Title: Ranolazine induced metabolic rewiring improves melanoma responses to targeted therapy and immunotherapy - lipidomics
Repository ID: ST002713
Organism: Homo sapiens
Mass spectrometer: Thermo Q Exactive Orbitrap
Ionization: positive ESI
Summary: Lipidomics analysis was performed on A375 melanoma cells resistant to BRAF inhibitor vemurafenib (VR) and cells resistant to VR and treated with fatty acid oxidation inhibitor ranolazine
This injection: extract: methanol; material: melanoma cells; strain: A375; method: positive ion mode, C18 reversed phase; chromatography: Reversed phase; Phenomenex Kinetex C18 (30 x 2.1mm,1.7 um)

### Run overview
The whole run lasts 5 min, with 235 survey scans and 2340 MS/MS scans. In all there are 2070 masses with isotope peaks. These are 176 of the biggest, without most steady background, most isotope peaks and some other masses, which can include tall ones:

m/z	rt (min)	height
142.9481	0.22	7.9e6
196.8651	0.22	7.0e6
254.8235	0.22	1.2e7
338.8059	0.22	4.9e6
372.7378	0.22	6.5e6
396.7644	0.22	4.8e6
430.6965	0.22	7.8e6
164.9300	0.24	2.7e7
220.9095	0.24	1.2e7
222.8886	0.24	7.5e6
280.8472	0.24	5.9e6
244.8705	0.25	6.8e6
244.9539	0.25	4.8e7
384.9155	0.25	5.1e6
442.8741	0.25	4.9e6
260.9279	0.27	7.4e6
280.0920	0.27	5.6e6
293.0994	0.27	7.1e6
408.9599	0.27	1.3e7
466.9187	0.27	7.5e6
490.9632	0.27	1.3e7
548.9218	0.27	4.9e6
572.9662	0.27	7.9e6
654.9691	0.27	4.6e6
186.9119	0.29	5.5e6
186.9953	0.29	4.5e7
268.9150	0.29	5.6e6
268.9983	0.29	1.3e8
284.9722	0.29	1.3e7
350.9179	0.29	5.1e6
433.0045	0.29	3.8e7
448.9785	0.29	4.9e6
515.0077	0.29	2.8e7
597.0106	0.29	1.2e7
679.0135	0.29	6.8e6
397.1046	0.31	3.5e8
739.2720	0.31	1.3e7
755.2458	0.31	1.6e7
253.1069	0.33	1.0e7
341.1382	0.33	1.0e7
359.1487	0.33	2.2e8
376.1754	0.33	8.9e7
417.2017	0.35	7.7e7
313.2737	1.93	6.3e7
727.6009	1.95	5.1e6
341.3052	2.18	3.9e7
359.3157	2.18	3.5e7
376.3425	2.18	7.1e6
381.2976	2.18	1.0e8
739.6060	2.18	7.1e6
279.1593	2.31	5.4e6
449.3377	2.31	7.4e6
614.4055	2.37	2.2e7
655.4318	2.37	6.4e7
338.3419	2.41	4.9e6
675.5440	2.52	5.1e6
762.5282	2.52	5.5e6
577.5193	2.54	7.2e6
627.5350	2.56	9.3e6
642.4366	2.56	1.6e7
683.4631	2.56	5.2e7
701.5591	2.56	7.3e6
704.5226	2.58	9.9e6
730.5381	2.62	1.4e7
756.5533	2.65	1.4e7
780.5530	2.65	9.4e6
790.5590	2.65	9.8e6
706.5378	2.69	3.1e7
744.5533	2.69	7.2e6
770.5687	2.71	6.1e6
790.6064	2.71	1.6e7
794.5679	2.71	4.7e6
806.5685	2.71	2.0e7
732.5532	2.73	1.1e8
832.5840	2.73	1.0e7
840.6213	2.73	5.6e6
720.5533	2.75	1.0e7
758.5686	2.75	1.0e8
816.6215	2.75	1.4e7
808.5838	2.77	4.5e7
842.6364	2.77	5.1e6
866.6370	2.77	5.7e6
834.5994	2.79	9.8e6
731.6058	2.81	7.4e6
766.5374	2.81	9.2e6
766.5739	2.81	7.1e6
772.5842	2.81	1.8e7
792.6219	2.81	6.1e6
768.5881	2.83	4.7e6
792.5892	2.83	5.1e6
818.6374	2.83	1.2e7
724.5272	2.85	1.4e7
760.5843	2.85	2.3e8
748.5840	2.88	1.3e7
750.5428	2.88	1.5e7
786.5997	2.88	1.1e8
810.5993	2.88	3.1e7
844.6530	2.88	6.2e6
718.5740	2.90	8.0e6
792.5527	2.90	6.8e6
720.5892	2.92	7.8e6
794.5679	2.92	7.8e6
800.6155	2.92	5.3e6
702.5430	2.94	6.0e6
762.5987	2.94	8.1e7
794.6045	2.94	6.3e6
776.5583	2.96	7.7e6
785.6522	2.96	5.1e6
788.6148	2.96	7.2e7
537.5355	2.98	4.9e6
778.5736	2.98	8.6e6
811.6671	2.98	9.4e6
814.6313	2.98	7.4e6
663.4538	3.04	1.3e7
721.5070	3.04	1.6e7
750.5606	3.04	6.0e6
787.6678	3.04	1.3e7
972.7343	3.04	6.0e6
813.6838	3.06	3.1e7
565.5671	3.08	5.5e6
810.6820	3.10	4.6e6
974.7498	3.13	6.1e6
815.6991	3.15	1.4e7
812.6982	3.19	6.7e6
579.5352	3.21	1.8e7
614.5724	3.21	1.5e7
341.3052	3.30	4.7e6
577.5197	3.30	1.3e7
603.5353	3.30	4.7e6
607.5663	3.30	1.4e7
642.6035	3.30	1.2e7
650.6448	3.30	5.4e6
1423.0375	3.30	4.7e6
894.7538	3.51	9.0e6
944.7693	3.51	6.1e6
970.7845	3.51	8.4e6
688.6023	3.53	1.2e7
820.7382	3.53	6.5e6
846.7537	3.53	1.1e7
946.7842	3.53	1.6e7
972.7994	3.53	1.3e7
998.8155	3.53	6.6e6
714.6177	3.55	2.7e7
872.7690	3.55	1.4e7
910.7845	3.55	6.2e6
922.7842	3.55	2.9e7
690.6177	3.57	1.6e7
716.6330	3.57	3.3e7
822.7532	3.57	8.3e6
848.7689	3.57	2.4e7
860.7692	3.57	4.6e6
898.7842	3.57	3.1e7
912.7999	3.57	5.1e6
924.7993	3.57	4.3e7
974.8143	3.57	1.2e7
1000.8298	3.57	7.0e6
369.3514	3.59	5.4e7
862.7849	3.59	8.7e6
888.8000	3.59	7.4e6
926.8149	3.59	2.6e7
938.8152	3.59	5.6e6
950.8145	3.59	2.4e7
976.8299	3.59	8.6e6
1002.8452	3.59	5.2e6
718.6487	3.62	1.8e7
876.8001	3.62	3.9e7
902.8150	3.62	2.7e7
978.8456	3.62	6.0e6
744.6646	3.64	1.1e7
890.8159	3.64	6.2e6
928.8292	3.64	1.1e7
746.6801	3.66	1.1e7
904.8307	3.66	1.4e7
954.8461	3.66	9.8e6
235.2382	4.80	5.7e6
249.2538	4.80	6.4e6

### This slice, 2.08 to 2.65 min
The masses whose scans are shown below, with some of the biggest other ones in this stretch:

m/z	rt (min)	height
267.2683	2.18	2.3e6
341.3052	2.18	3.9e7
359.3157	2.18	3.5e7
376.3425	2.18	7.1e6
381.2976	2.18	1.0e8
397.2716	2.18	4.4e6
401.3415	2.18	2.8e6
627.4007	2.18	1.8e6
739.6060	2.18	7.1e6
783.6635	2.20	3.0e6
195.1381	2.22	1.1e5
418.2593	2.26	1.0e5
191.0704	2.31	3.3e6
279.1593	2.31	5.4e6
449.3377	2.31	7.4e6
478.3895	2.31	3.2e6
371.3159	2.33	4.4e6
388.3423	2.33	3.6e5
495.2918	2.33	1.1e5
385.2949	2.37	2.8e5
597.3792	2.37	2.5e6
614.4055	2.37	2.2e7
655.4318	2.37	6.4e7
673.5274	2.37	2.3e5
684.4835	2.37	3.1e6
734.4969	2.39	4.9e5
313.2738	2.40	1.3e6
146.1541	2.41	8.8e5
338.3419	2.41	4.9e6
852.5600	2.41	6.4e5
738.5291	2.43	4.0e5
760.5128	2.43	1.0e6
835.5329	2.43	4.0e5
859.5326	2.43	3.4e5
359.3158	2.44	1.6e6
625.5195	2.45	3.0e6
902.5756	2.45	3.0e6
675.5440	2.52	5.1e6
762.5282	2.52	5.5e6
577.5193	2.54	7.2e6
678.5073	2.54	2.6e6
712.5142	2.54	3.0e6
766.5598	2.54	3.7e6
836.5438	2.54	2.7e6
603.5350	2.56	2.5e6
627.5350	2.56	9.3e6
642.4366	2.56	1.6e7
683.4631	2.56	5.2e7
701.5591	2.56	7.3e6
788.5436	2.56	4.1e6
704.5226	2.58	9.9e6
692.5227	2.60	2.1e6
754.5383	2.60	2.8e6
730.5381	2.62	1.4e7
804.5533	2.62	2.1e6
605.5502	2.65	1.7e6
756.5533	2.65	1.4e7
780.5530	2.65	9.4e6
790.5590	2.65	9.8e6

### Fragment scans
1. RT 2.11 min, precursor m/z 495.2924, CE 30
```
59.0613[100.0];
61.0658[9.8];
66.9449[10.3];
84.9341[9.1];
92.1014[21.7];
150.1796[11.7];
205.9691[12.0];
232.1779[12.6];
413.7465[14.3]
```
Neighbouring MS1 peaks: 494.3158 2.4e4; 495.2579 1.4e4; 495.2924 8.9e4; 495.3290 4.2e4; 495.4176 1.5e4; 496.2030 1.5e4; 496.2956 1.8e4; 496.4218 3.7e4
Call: By mass alone: 61.0658 C3H9O+, 59.0613 C2H7N2+. The spectrum may be mixed.

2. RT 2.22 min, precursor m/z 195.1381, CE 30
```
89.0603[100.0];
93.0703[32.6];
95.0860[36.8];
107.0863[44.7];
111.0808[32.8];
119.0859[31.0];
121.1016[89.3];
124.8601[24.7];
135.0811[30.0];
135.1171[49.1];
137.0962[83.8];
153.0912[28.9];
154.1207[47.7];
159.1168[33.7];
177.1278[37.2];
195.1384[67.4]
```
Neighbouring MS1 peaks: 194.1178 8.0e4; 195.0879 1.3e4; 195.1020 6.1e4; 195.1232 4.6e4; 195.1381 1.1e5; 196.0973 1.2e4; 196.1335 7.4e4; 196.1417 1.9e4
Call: Ion C12H19O2+, likely [M+H]+ of C12H18O2; structure open.
Peaks:
m/z 195.1384 precursor
m/z 177.1278 C12H17O+ (H2O lost)
m/z 159.1168 C12H15+ (2 H2O lost)
m/z 153.0912 C9H13O2+ (C3H6 lost)
m/z 137.0962 C9H13O+ (C3H6O lost)
m/z 135.1171 C10H15+ (C2H4O2 lost)
m/z 135.0811 C9H11O+ (C3H8O lost)
m/z 121.1016 C9H13+ (C3H6O2 lost)
m/z 119.0859 C9H11+ (C3H8O2 lost)
m/z 111.0808 C7H11O+ (C5H8O lost)
m/z 107.0863 C8H11+ (C4H8O2 lost)
m/z 95.0860 C7H11+ (C5H8O2 lost)
m/z 93.0703 C7H9+ (C5H10O2 lost)

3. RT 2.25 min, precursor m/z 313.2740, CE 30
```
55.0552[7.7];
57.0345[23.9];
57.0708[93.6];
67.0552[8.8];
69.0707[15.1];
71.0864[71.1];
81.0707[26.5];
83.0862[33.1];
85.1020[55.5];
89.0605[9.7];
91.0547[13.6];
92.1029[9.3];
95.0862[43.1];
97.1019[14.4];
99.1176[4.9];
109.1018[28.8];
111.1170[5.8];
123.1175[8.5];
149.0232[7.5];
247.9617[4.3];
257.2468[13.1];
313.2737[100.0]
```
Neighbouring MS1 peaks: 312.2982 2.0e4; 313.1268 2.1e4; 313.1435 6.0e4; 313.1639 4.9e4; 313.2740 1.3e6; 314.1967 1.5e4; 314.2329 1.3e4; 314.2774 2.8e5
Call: Composition C19H37O3+; not identified further. Class: Glycerolipids. May be an in-source fragment.
Peaks:
m/z 313.2737 precursor
m/z 123.1175 C9H15+ (C10H22O3 lost)
m/z 111.1170 C8H15+
m/z 109.1018 C8H13+
m/z 99.1176 C7H15+
m/z 97.1019 C7H13+
m/z 95.0862 C7H11+
m/z 91.0547 C7H7+
m/z 85.1020 C6H13+
m/z 83.0862 C6H11+
m/z 81.0707 C6H9+
m/z 71.0864 C5H11+
m/z 69.0707 C5H9+
m/z 67.0552 C5H7+
m/z 57.0708 C4H9+
m/z 57.0345 C3H5O+
m/z 55.0552 C4H7+

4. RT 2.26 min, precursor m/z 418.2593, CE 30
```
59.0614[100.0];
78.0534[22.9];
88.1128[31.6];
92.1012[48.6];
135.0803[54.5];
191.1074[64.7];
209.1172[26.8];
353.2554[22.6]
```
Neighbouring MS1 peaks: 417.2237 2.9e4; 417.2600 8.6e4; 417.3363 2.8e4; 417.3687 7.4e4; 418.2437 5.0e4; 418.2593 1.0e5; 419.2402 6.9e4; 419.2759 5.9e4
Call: Composition C24H36NO5+; not identified further. This ion alone may not settle the call. The spectrum may be mixed.

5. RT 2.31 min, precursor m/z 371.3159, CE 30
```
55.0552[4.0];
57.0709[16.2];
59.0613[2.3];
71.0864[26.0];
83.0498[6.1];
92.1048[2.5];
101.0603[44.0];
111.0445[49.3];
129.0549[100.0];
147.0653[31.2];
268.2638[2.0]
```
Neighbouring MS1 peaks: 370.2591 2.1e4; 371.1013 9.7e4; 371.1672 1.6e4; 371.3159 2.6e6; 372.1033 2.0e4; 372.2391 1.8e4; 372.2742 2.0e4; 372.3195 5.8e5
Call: Level 2: Di(2-ethylhexyl) adipate | C22H42O4 | [M+H]+ | CCCCC(CC)COC(=O)CCCCC(=O)OCC(CC)CCCC. Belongs to Fatty Acyls.
Peaks:
m/z 147.0653 C6H11O4+
m/z 129.0549 C6H9O3+
m/z 111.0445 C6H7O2+
m/z 101.0603 C5H9O2+
m/z 83.0498 C5H7O+
m/z 71.0864 C5H11+
m/z 57.0709 C4H9+ (*CCCC)
m/z 55.0552 C4H7+

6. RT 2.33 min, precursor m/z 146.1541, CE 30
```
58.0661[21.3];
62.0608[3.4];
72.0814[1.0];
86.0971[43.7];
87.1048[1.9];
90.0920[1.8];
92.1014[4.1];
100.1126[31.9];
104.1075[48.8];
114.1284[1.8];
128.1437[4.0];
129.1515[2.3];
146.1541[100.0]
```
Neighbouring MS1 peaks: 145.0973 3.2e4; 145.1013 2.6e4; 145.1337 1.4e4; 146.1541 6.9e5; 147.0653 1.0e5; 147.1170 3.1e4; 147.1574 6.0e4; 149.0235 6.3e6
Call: Ion C8H20NO+, likely [M+H]+ of C8H19NO; structure open. Class: Organonitrogen compounds.
Peaks:
m/z 146.1541 precursor
m/z 128.1437 C8H18N+ (H2O lost)
m/z 104.1075 C5H14NO+ (C3H6 lost)
m/z 100.1126 C6H14N+ (C2H6O lost)
m/z 86.0971 C5H12N+ (C3H8O lost)
m/z 62.0608 C2H8NO+ (C6H12 lost)
m/z 58.0661 C3H8N+ (C5H12O lost)
Candidates for C8H19NO [M+H]+, with the chance of each:
N-ethyl-N-propylpropan-1-amine oxide, CCC[N+]([O-])(CC)CCC (31%)
CCCC[N+](C)([O-])CCC (in silico) (6%)
something else (63%)

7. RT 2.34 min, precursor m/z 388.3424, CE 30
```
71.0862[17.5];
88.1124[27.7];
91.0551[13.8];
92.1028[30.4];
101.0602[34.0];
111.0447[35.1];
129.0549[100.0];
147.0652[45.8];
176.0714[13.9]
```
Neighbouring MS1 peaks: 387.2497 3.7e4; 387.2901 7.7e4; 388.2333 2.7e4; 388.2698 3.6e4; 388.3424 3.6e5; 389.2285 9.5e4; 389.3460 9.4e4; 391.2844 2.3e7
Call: Comes out with scan 5, and the two masses fit one molecule, C22H42O4, as [M+H]+ there and [M+NH4]+ here. The ion is then C22H46NO4+.
Peaks:
m/z 147.0652 C6H11O4+
m/z 129.0549 C6H9O3+
m/z 111.0447 C6H7O2+
m/z 101.0602 C5H9O2+
m/z 91.0551 C7H7+
m/z 71.0862 C5H11+

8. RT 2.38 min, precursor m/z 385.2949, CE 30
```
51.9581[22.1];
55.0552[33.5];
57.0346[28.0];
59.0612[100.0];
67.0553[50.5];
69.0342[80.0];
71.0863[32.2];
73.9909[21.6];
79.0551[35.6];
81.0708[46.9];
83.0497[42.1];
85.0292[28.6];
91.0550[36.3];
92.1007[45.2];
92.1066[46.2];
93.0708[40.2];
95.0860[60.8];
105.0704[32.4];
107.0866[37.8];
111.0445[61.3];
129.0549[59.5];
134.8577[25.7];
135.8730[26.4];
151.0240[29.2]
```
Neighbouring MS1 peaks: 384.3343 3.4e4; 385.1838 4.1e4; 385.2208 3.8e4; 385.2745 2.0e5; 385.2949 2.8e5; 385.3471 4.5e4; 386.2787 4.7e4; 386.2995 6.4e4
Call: Tentative composition C22H41O5+. The spectrum may be mixed.
Peaks:
m/z 129.0549 C6H9O3+
m/z 111.0445 C6H7O2+
m/z 107.0866 C8H11+
m/z 105.0704 C8H9+
m/z 95.0860 C7H11+
m/z 93.0708 C7H9+
m/z 91.0550 C7H7+
m/z 85.0292 C4H5O2+
m/z 83.0497 C5H7O+
m/z 81.0708 C6H9+
m/z 79.0551 C6H7+
m/z 71.0863 C5H11+
m/z 69.0342 C4H5O+
m/z 67.0553 C5H7+
m/z 57.0346 C3H5O+
m/z 55.0552 C4H7+
Candidates for C22H42O6 [M+H-H2O]+, with the chance of each:
Span 40, CCCCCCCCCCCCCCCC(=O)OCC(O)C1OCC(O)C1O (33%)
something else (67%)

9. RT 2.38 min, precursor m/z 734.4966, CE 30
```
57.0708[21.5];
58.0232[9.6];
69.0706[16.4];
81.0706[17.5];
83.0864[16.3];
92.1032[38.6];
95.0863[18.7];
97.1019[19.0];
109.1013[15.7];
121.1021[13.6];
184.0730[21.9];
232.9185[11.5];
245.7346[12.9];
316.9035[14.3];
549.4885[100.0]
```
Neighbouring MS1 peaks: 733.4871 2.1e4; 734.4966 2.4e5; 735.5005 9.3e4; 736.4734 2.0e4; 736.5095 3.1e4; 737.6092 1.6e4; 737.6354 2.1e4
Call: Level 3: PS 32:1 | C38H72NO10P | [M+H]+.
Peaks:
m/z 549.4885 C35H65O4+ (C3H8NO6P lost)
m/z 121.1021 C9H13+
m/z 109.1013 C8H13+
m/z 97.1019 C7H13+
m/z 95.0863 C7H11+
m/z 83.0864 C6H11+
m/z 81.0706 C6H9+
m/z 69.0706 C5H9+
m/z 57.0708 C4H9+

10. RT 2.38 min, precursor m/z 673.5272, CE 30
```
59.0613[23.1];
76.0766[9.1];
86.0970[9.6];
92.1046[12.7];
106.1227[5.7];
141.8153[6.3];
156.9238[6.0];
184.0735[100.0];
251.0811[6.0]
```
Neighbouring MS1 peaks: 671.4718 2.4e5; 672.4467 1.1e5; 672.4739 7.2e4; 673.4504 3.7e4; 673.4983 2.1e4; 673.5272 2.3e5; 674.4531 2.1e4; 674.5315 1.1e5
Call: [M+H]+ of SM 32:2;O2, C37H73N2O6P (rule-based lipid annotation). Only the total of carbons and double bonds is known.
Peaks:
m/z 251.0811 C8H16N2O5P+
m/z 184.0735 C5H15NO4P+
m/z 86.0970 C5H12N+
m/z 76.0766 C3H10NO+
m/z 59.0613 C2H7N2+

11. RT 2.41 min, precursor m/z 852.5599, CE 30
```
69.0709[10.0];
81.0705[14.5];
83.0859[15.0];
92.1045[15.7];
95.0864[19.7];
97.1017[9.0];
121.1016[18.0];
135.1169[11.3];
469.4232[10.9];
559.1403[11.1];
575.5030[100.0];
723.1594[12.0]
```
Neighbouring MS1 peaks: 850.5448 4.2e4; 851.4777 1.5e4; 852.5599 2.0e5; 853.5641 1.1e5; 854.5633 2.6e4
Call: Lipid: PI 34:2 (C43H79O13P, [M+NH4]+).
Peaks:
m/z 135.1169 C10H15+
m/z 121.1016 C9H13+
m/z 97.1017 C7H13+
m/z 95.0864 C7H11+
m/z 83.0859 C6H11+
m/z 81.0705 C6H9+
m/z 69.0709 C5H9+

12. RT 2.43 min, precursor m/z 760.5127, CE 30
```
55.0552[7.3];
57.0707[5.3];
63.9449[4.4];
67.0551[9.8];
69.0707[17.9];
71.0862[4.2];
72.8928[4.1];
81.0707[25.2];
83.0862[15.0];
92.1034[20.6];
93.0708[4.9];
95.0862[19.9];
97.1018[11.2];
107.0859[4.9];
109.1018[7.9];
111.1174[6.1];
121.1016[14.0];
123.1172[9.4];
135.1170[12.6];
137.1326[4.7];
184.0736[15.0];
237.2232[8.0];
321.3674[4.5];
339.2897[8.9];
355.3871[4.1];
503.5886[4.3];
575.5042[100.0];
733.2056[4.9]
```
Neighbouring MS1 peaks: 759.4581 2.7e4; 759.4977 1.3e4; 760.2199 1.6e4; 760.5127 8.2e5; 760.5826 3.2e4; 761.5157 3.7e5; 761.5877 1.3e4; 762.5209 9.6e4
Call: Lipid: PS 34:2 (C40H74NO10P, [M+H]+). Only the total of carbons and double bonds is known.
Peaks:
m/z 575.5042 C37H67O4+ (C3H8NO6P lost)
m/z 339.2897 C21H39O3+
m/z 237.2232 C16H29O+
m/z 137.1326 C10H17+
m/z 135.1170 C10H15+
m/z 123.1172 C9H15+
m/z 121.1016 C9H13+
m/z 111.1174 C8H15+
m/z 109.1018 C8H13+
m/z 107.0859 C8H11+
m/z 97.1018 C7H13+
m/z 95.0862 C7H11+
m/z 93.0708 C7H9+
m/z 83.0862 C6H11+
m/z 81.0707 C6H9+
m/z 71.0862 C5H11+
m/z 69.0707 C5H9+
m/z 67.0551 C5H7+
m/z 57.0707 C4H9+
m/z 55.0552 C4H7+

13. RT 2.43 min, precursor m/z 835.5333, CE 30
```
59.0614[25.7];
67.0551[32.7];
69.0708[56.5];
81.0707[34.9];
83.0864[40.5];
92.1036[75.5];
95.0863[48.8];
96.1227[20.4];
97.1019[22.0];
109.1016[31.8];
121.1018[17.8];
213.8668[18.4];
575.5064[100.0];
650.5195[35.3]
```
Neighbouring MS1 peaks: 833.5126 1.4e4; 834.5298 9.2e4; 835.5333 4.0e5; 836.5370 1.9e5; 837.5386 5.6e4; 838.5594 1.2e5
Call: Elutes with scan 11, and the two masses fit one molecule, C43H79O13P, as [M+NH4]+ there and [M+H]+ here. That would make the ion C43H80O13P+.
Peaks:
m/z 575.5064 C37H67O4+
m/z 121.1018 C9H13+
m/z 109.1016 C8H13+
m/z 97.1019 C7H13+
m/z 95.0863 C7H11+
m/z 83.0864 C6H11+
m/z 81.0707 C6H9+
m/z 69.0708 C5H9+
m/z 67.0551 C5H7+

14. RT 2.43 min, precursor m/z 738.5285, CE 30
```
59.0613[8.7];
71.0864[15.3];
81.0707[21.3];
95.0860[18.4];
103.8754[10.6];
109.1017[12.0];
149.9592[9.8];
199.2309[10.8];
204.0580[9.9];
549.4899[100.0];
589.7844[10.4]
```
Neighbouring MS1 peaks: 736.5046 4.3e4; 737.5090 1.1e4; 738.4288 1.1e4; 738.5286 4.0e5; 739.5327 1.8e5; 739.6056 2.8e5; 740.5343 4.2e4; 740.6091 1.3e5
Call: PG 32:1, C38H73O10P, [M+NH4]+; phosphatidylglycerol (or its isomer BMP) by its class-specific fragments.
Peaks:
m/z 549.4899 C35H65O4+
m/z 149.9592 C2HNO5P+
m/z 109.1017 C8H13+
m/z 95.0860 C7H11+
m/z 81.0707 C6H9+
m/z 71.0864 C5H11+

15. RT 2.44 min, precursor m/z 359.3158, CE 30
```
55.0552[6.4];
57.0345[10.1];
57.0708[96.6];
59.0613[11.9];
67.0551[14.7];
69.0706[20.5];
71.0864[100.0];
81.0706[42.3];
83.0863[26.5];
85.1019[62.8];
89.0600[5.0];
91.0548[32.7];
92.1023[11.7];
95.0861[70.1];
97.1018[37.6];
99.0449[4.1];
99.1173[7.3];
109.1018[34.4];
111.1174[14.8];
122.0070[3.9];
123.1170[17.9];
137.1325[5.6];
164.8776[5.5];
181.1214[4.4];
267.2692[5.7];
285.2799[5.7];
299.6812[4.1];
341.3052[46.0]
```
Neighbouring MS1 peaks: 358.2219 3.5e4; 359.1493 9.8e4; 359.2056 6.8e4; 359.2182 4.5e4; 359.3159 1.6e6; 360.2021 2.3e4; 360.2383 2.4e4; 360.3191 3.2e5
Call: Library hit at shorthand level: MG 18:0 | C21H42O4 | [M+H]+. Compound class: monoacylglycerol.
Peaks:
m/z 341.3052 C21H41O3+ (H2O lost)
m/z 285.2799 C18H37O2+ (C3H6O2 lost)
m/z 137.1325 C10H17+
m/z 123.1170 C9H15+
m/z 111.1174 C8H15+
m/z 109.1018 C8H13+
m/z 99.1173 C7H15+
m/z 97.1018 C7H13+
m/z 95.0861 C7H11+
m/z 85.1019 C6H13+
m/z 83.0863 C6H11+
m/z 81.0706 C6H9+
m/z 71.0864 C5H11+
m/z 69.0706 C5H9+
m/z 67.0551 C5H7+
m/z 57.0708 C4H9+
m/z 57.0345 C3H5O+
m/z 55.0552 C4H7+

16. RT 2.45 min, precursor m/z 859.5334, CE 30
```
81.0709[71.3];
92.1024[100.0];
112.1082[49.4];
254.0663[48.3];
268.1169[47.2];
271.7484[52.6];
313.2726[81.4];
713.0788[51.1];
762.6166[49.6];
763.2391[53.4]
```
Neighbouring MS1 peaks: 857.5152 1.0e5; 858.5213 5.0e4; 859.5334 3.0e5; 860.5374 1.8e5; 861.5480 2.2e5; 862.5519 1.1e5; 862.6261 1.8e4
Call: Tentative composition C45H80O13P+. Some main peaks are unassigned, so the spectrum may be mixed.

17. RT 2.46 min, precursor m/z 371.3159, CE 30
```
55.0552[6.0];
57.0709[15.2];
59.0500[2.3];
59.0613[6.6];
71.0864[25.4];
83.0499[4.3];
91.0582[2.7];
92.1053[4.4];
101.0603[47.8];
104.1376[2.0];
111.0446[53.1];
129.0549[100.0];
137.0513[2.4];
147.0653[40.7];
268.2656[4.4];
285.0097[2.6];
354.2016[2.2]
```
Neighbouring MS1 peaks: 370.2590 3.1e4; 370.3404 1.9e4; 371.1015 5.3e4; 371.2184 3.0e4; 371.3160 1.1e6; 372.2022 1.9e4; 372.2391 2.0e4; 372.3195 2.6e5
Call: [M+H]+, C22H42O4, CCCCC(CC)COC(=O)CCCCC(=O)OCC(CC)CCCC, Di(2-ethylhexyl) adipate [level 2]. Class: Fatty Acyls.
Peaks:
m/z 147.0653 C6H11O4+
m/z 129.0549 C6H9O3+
m/z 111.0446 C6H7O2+
m/z 101.0603 C5H9O2+
m/z 83.0499 C5H7O+
m/z 71.0864 C5H11+
m/z 57.0709 C4H9+ (*CCCC)
m/z 55.0552 C4H7+

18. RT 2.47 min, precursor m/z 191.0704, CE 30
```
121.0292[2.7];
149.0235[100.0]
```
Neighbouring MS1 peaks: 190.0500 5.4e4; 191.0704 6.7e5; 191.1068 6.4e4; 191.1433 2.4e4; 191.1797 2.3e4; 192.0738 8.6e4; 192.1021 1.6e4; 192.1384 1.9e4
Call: Composition C11H11O3+; not identified further.
Peaks:
m/z 149.0235 C8H5O3+ (C3H6 lost)
Candidates for C11H12O4 [M+H-H2O]+, with the chance of each:
2-propoxycarbonylbenzoic acid, CCCOC(=O)c1ccccc1C(=O)O (40%)
something else (60%)

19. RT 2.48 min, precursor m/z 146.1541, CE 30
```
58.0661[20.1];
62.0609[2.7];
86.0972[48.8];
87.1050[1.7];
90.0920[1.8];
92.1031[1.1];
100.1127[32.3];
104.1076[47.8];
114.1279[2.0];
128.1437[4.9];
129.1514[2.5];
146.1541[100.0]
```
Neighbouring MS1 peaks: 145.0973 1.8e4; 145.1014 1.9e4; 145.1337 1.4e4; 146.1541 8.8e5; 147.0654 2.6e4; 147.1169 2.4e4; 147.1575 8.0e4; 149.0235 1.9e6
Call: Ion C8H20NO+, likely [M+H]+ of C8H19NO; structure open. Class: Organonitrogen compounds.
Peaks:
m/z 146.1541 precursor
m/z 128.1437 C8H18N+ (H2O lost)
m/z 114.1279 C7H16N+ (CH4O lost)
m/z 104.1076 C5H14NO+ (C3H6 lost)
m/z 100.1127 C6H14N+ (C2H6O lost)
m/z 86.0972 C5H12N+ (C3H8O lost)
m/z 62.0609 C2H8NO+ (C6H12 lost)
m/z 58.0661 C3H8N+ (C5H12O lost)
Candidates for C8H19NO [M+H]+, with the chance of each:
N-ethyl-N-propylpropan-1-amine oxide, CCC[N+]([O-])(CC)CCC (31%)
CCCC[N+](C)([O-])CCC (in silico) (6%)
something else (63%)

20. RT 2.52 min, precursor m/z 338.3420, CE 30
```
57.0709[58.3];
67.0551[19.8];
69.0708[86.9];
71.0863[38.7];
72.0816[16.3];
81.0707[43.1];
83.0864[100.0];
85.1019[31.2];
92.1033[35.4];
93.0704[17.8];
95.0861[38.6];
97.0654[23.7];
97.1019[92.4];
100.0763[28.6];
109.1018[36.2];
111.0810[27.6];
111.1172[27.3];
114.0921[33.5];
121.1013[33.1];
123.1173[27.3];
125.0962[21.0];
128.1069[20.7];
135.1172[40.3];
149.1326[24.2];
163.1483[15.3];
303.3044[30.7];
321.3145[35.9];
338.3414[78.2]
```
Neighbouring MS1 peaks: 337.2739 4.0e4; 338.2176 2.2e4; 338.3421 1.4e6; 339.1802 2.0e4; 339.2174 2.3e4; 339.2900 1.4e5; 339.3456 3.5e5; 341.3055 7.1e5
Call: C22H43NO, seen as [M+H]+: FA 22:1 amide. Belongs to fatty acid amide.
Peaks:
m/z 338.3414 precursor
m/z 163.1483 C12H19+
m/z 149.1326 C11H17+
m/z 135.1172 C10H15+
m/z 128.1069 C7H14NO+
m/z 125.0962 C8H13O+
m/z 123.1173 C9H15+
m/z 121.1013 C9H13+
m/z 114.0921 C6H12NO+
m/z 111.1172 C8H15+
m/z 111.0810 C7H11O+
m/z 109.1018 C8H13+
m/z 100.0763 C5H10NO+
m/z 97.1019 C7H13+
m/z 97.0654 C6H9O+
m/z 95.0861 C7H11+
m/z 93.0704 C7H9+
m/z 85.1019 C6H13+
m/z 83.0864 C6H11+
m/z 81.0707 C6H9+
m/z 71.0863 C5H11+
m/z 69.0708 C5H9+
m/z 67.0551 C5H7+
m/z 57.0709 C4H9+

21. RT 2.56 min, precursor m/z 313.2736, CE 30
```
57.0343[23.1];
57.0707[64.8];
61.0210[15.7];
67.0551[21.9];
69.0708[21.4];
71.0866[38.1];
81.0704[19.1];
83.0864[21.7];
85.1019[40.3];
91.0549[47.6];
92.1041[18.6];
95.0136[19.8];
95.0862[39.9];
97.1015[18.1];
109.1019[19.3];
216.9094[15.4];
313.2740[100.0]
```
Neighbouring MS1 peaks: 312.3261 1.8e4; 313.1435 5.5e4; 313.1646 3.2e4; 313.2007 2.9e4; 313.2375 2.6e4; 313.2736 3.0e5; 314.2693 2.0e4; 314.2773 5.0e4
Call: Composition C19H37O3+; not identified further. Class: Glycerolipids.
Peaks:
m/z 313.2740 precursor
m/z 109.1019 C8H13+
m/z 97.1015 C7H13+
m/z 95.0862 C7H11+
m/z 91.0549 C7H7+
m/z 85.1019 C6H13+
m/z 83.0864 C6H11+
m/z 81.0704 C6H9+
m/z 71.0866 C5H11+
m/z 69.0708 C5H9+
m/z 67.0551 C5H7+
m/z 57.0707 C4H9+
m/z 57.0343 C3H5O+

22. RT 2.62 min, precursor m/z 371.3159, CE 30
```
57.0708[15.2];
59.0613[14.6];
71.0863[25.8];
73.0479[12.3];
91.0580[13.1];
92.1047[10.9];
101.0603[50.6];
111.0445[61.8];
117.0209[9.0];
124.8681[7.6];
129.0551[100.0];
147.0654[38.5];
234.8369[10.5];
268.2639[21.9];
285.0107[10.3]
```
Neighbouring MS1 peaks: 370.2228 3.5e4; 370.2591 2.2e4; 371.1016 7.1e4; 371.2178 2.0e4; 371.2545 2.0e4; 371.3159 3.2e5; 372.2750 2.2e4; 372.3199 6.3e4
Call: Formula C22H42O4, ion [M+H]+. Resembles Di(2-ethylhexyl) adipate (C(C)CCC(CC)COC(=O)CCCCC(=O)OCC(CC)CCCC) but not peak for peak; possibly an isomer. Compound class: Lipids and lipid-like molecules > Fatty Acyls.
Peaks:
m/z 147.0654 C6H11O4+
m/z 129.0551 C6H9O3+
m/z 111.0445 C6H7O2+
m/z 101.0603 C5H9O2+
m/z 71.0863 C5H11+
m/z 57.0708 C4H9+

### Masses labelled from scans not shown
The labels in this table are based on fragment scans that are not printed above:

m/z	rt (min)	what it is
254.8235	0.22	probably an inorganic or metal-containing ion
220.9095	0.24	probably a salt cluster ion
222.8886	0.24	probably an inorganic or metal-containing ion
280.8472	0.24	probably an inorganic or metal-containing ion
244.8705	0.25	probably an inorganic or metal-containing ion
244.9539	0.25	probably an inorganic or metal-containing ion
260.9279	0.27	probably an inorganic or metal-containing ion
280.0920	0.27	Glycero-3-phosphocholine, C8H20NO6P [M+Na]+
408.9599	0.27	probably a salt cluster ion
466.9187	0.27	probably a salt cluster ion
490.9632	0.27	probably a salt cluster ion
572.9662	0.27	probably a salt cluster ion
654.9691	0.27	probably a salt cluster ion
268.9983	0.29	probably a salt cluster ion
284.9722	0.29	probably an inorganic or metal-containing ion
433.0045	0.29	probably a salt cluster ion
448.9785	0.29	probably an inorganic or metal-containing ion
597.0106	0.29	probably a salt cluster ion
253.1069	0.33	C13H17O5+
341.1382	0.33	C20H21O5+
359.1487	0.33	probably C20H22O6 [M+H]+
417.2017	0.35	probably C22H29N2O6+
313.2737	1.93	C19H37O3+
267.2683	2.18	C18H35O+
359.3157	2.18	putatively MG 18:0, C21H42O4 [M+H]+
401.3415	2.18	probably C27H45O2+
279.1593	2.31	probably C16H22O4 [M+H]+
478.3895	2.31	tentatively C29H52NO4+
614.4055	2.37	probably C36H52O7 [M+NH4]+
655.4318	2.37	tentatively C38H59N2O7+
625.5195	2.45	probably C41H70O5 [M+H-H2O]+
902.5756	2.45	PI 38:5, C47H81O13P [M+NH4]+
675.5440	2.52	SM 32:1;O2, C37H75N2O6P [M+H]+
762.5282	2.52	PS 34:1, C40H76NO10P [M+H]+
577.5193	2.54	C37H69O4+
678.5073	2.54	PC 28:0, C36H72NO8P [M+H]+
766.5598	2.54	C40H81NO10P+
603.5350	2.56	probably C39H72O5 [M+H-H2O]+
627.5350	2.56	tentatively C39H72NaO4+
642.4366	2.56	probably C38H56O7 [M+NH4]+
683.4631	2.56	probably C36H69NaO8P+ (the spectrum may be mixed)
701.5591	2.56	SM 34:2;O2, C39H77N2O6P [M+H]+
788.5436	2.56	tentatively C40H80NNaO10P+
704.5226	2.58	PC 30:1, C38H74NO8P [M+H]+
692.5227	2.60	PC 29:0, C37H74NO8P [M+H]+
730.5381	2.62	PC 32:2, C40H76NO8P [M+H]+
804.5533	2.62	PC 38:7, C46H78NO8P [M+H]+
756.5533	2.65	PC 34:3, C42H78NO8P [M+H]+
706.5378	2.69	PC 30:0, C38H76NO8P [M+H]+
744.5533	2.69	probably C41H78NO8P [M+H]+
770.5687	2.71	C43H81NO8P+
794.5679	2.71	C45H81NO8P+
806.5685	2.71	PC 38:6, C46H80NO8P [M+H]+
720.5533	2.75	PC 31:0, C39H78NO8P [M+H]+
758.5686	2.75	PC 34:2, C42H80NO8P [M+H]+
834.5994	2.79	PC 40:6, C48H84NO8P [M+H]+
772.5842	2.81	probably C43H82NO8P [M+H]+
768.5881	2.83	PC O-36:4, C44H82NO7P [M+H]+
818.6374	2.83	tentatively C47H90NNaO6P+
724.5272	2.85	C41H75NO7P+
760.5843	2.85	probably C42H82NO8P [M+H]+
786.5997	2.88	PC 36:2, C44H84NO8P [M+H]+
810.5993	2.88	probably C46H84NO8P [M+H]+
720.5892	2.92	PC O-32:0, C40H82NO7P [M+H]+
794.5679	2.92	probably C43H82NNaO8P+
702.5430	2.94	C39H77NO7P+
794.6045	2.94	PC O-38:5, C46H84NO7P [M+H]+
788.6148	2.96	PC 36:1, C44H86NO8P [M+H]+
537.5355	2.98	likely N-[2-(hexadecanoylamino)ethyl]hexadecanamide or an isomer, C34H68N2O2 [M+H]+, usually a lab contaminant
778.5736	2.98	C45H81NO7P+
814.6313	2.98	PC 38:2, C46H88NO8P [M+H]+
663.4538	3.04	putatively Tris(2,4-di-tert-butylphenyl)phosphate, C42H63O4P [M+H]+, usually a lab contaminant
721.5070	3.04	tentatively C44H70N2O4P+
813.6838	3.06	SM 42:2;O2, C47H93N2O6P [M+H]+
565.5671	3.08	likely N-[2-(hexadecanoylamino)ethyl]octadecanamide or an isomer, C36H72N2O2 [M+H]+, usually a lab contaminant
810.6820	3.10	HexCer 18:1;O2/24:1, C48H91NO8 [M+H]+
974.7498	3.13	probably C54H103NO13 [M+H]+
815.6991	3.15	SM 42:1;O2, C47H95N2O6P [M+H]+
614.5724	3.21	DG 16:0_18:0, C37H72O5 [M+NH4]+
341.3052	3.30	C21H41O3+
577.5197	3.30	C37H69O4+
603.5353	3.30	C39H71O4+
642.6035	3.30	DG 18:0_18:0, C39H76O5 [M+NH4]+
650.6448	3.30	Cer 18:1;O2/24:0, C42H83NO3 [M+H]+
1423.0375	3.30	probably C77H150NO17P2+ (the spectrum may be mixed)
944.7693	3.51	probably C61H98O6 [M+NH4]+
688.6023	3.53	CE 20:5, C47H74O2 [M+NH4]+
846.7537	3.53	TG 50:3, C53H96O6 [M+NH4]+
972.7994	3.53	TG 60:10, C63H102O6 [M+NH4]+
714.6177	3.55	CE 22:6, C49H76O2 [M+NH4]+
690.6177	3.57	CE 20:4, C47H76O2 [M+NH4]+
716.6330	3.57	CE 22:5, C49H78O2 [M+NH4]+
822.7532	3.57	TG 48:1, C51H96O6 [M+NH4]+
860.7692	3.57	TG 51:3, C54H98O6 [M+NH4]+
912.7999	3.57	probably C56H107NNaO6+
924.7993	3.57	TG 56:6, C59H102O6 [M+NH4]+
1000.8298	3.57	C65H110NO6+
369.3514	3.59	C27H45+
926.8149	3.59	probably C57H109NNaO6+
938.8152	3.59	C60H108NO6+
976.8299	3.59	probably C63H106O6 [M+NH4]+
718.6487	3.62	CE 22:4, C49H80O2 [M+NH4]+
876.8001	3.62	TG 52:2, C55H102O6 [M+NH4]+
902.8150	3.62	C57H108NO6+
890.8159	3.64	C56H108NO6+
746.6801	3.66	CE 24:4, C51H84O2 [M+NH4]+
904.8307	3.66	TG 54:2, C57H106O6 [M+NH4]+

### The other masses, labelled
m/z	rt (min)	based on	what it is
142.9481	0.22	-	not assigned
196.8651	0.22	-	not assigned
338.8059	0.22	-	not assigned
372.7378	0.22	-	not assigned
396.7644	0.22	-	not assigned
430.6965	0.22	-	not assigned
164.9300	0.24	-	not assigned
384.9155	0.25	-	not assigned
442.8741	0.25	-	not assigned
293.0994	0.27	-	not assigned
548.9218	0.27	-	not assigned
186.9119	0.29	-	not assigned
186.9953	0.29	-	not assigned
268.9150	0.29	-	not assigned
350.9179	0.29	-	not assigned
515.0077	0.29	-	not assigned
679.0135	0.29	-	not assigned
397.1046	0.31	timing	probably [M+K]+ of the molecule that gives 359.1487 (C20H22O6)
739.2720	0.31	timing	probably [2M+Na]+ of the molecule that gives 359.1487 (C20H22O6)
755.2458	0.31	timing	probably [2M+K]+ of the molecule that gives 359.1487 (C20H22O6)
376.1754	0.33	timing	probably [M+NH4]+ of the molecule that gives 359.1487 (C20H22O6)
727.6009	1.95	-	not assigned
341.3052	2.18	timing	probably [M+H-H2O]+ of the molecule that gives 359.3157 (putatively MG 18:0)
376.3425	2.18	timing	probably [M+NH4]+ of the molecule that gives 359.3157 (putatively MG 18:0)
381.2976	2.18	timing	probably [M+Na]+ of the molecule that gives 359.3157 (putatively MG 18:0)
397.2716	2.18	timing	probably [M+K]+ of the molecule that gives 359.3157 (putatively MG 18:0)
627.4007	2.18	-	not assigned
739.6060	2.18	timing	probably [2M+Na]+ of the molecule that gives 359.3157 (putatively MG 18:0)
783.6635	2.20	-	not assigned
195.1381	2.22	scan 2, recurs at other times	probably C12H18O2 [M+H]+ (perhaps background, or a peak's tail)
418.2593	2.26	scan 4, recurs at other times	probably C24H36NO5+ (the spectrum may be mixed) (perhaps background, or a peak's tail)
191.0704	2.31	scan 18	C11H11O3+
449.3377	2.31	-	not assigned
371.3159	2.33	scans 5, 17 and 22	putatively Di(2-ethylhexyl) adipate, C22H42O4 [M+H]+, usually a lab contaminant
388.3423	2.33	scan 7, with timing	probably [M+NH4]+ of the molecule that gives 371.3159 (putatively Di(2-ethylhexyl) adipate), usually a lab contaminant
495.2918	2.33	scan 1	not assigned
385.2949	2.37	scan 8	tentatively C22H41O5+ (the spectrum may be mixed)
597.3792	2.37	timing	probably [M+H]+ of the molecule that gives 614.4055 (C36H52O7)
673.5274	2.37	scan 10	SM 32:2;O2, C37H73N2O6P [M+H]+
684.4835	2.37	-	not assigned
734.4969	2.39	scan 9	PS 32:1, C38H72NO10P [M+H]+
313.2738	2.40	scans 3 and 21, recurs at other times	C19H37O3+ (perhaps background, or a peak's tail)
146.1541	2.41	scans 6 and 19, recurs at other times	probably C8H19NO [M+H]+ (perhaps background, or a peak's tail)
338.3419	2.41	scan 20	putatively FA 22:1 amide, C22H43NO [M+H]+, usually a lab contaminant
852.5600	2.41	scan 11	PI 34:2, C43H79O13P [M+NH4]+
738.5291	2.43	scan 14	PG 32:1 or its isomer BMP, C38H73O10P [M+NH4]+
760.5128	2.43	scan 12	PS 34:2, C40H74NO10P [M+H]+
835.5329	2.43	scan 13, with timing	probably [M+H]+ of the molecule that gives 852.5600 (PI 34:2)
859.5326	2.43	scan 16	tentatively C45H80O13P+ (the spectrum may be mixed)
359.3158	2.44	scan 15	putatively MG 18:0, C21H42O4 [M+H]+
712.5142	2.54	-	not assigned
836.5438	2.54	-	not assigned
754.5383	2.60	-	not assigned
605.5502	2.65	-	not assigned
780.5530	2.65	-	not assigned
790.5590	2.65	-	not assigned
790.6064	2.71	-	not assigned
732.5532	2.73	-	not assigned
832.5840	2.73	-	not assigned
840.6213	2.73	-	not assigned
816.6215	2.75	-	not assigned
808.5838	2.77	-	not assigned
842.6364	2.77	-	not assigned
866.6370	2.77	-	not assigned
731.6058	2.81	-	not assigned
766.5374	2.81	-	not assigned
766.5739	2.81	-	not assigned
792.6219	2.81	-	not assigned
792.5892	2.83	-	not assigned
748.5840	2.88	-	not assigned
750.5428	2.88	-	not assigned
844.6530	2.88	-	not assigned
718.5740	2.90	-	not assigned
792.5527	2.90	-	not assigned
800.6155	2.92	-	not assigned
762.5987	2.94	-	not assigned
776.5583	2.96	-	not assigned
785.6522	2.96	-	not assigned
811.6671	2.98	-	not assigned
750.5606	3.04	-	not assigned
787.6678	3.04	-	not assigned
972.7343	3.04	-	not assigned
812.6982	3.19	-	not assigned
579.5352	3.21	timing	probably [M+H-H2O]+ of the molecule that gives 614.5724 (DG 16:0_18:0)
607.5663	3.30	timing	probably [M+H-H2O]+ of the molecule that gives 642.6035 (DG 18:0_18:0)
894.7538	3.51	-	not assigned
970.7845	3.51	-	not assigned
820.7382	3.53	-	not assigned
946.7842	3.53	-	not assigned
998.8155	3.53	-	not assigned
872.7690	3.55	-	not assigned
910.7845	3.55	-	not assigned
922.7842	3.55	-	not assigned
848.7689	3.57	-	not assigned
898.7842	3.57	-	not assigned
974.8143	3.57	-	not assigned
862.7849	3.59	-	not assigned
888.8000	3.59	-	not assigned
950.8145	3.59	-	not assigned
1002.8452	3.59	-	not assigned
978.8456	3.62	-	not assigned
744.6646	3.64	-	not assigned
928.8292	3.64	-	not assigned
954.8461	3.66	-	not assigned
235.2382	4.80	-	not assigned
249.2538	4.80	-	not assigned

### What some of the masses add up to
- At 0.33 min, 5 masses probably come from one molecule, C20H22O6: 359.1487 [M+H]+, 376.1754 [M+NH4]+, 397.1046 [M+K]+, 739.2720 [2M+Na]+ and 755.2458 [2M+K]+.
- At 2.18 min, 6 masses probably come from one molecule, putatively MG 18:0 (C21H42O4): 359.3157 [M+H]+, 381.2976 [M+Na]+, 376.3425 [M+NH4]+, 397.2716 [M+K]+, 341.3052 [M+H-H2O]+ and 739.6060 [2M+Na]+.
- At 2.33 min, 2 masses probably come from one molecule, putatively Di(2-ethylhexyl) adipate (C22H42O4), usually a lab contaminant: 371.3159 [M+H]+ and 388.3423 [M+NH4]+.
- At 2.37 min, 2 masses probably come from one molecule, C36H52O7: 614.4055 [M+NH4]+ and 597.3792 [M+H]+.
- At 2.41 min, 2 masses probably come from one molecule, PI 34:2 (C43H79O13P): 852.5600 [M+NH4]+ and 835.5329 [M+H]+.
- At 3.21 min, 2 masses probably come from one molecule, DG 16:0_18:0 (C37H72O5): 614.5724 [M+NH4]+ and 579.5352 [M+H-H2O]+.
- At 3.30 min, 2 masses probably come from one molecule, DG 18:0_18:0 (C39H76O5): 642.6035 [M+NH4]+ and 607.5663 [M+H-H2O]+.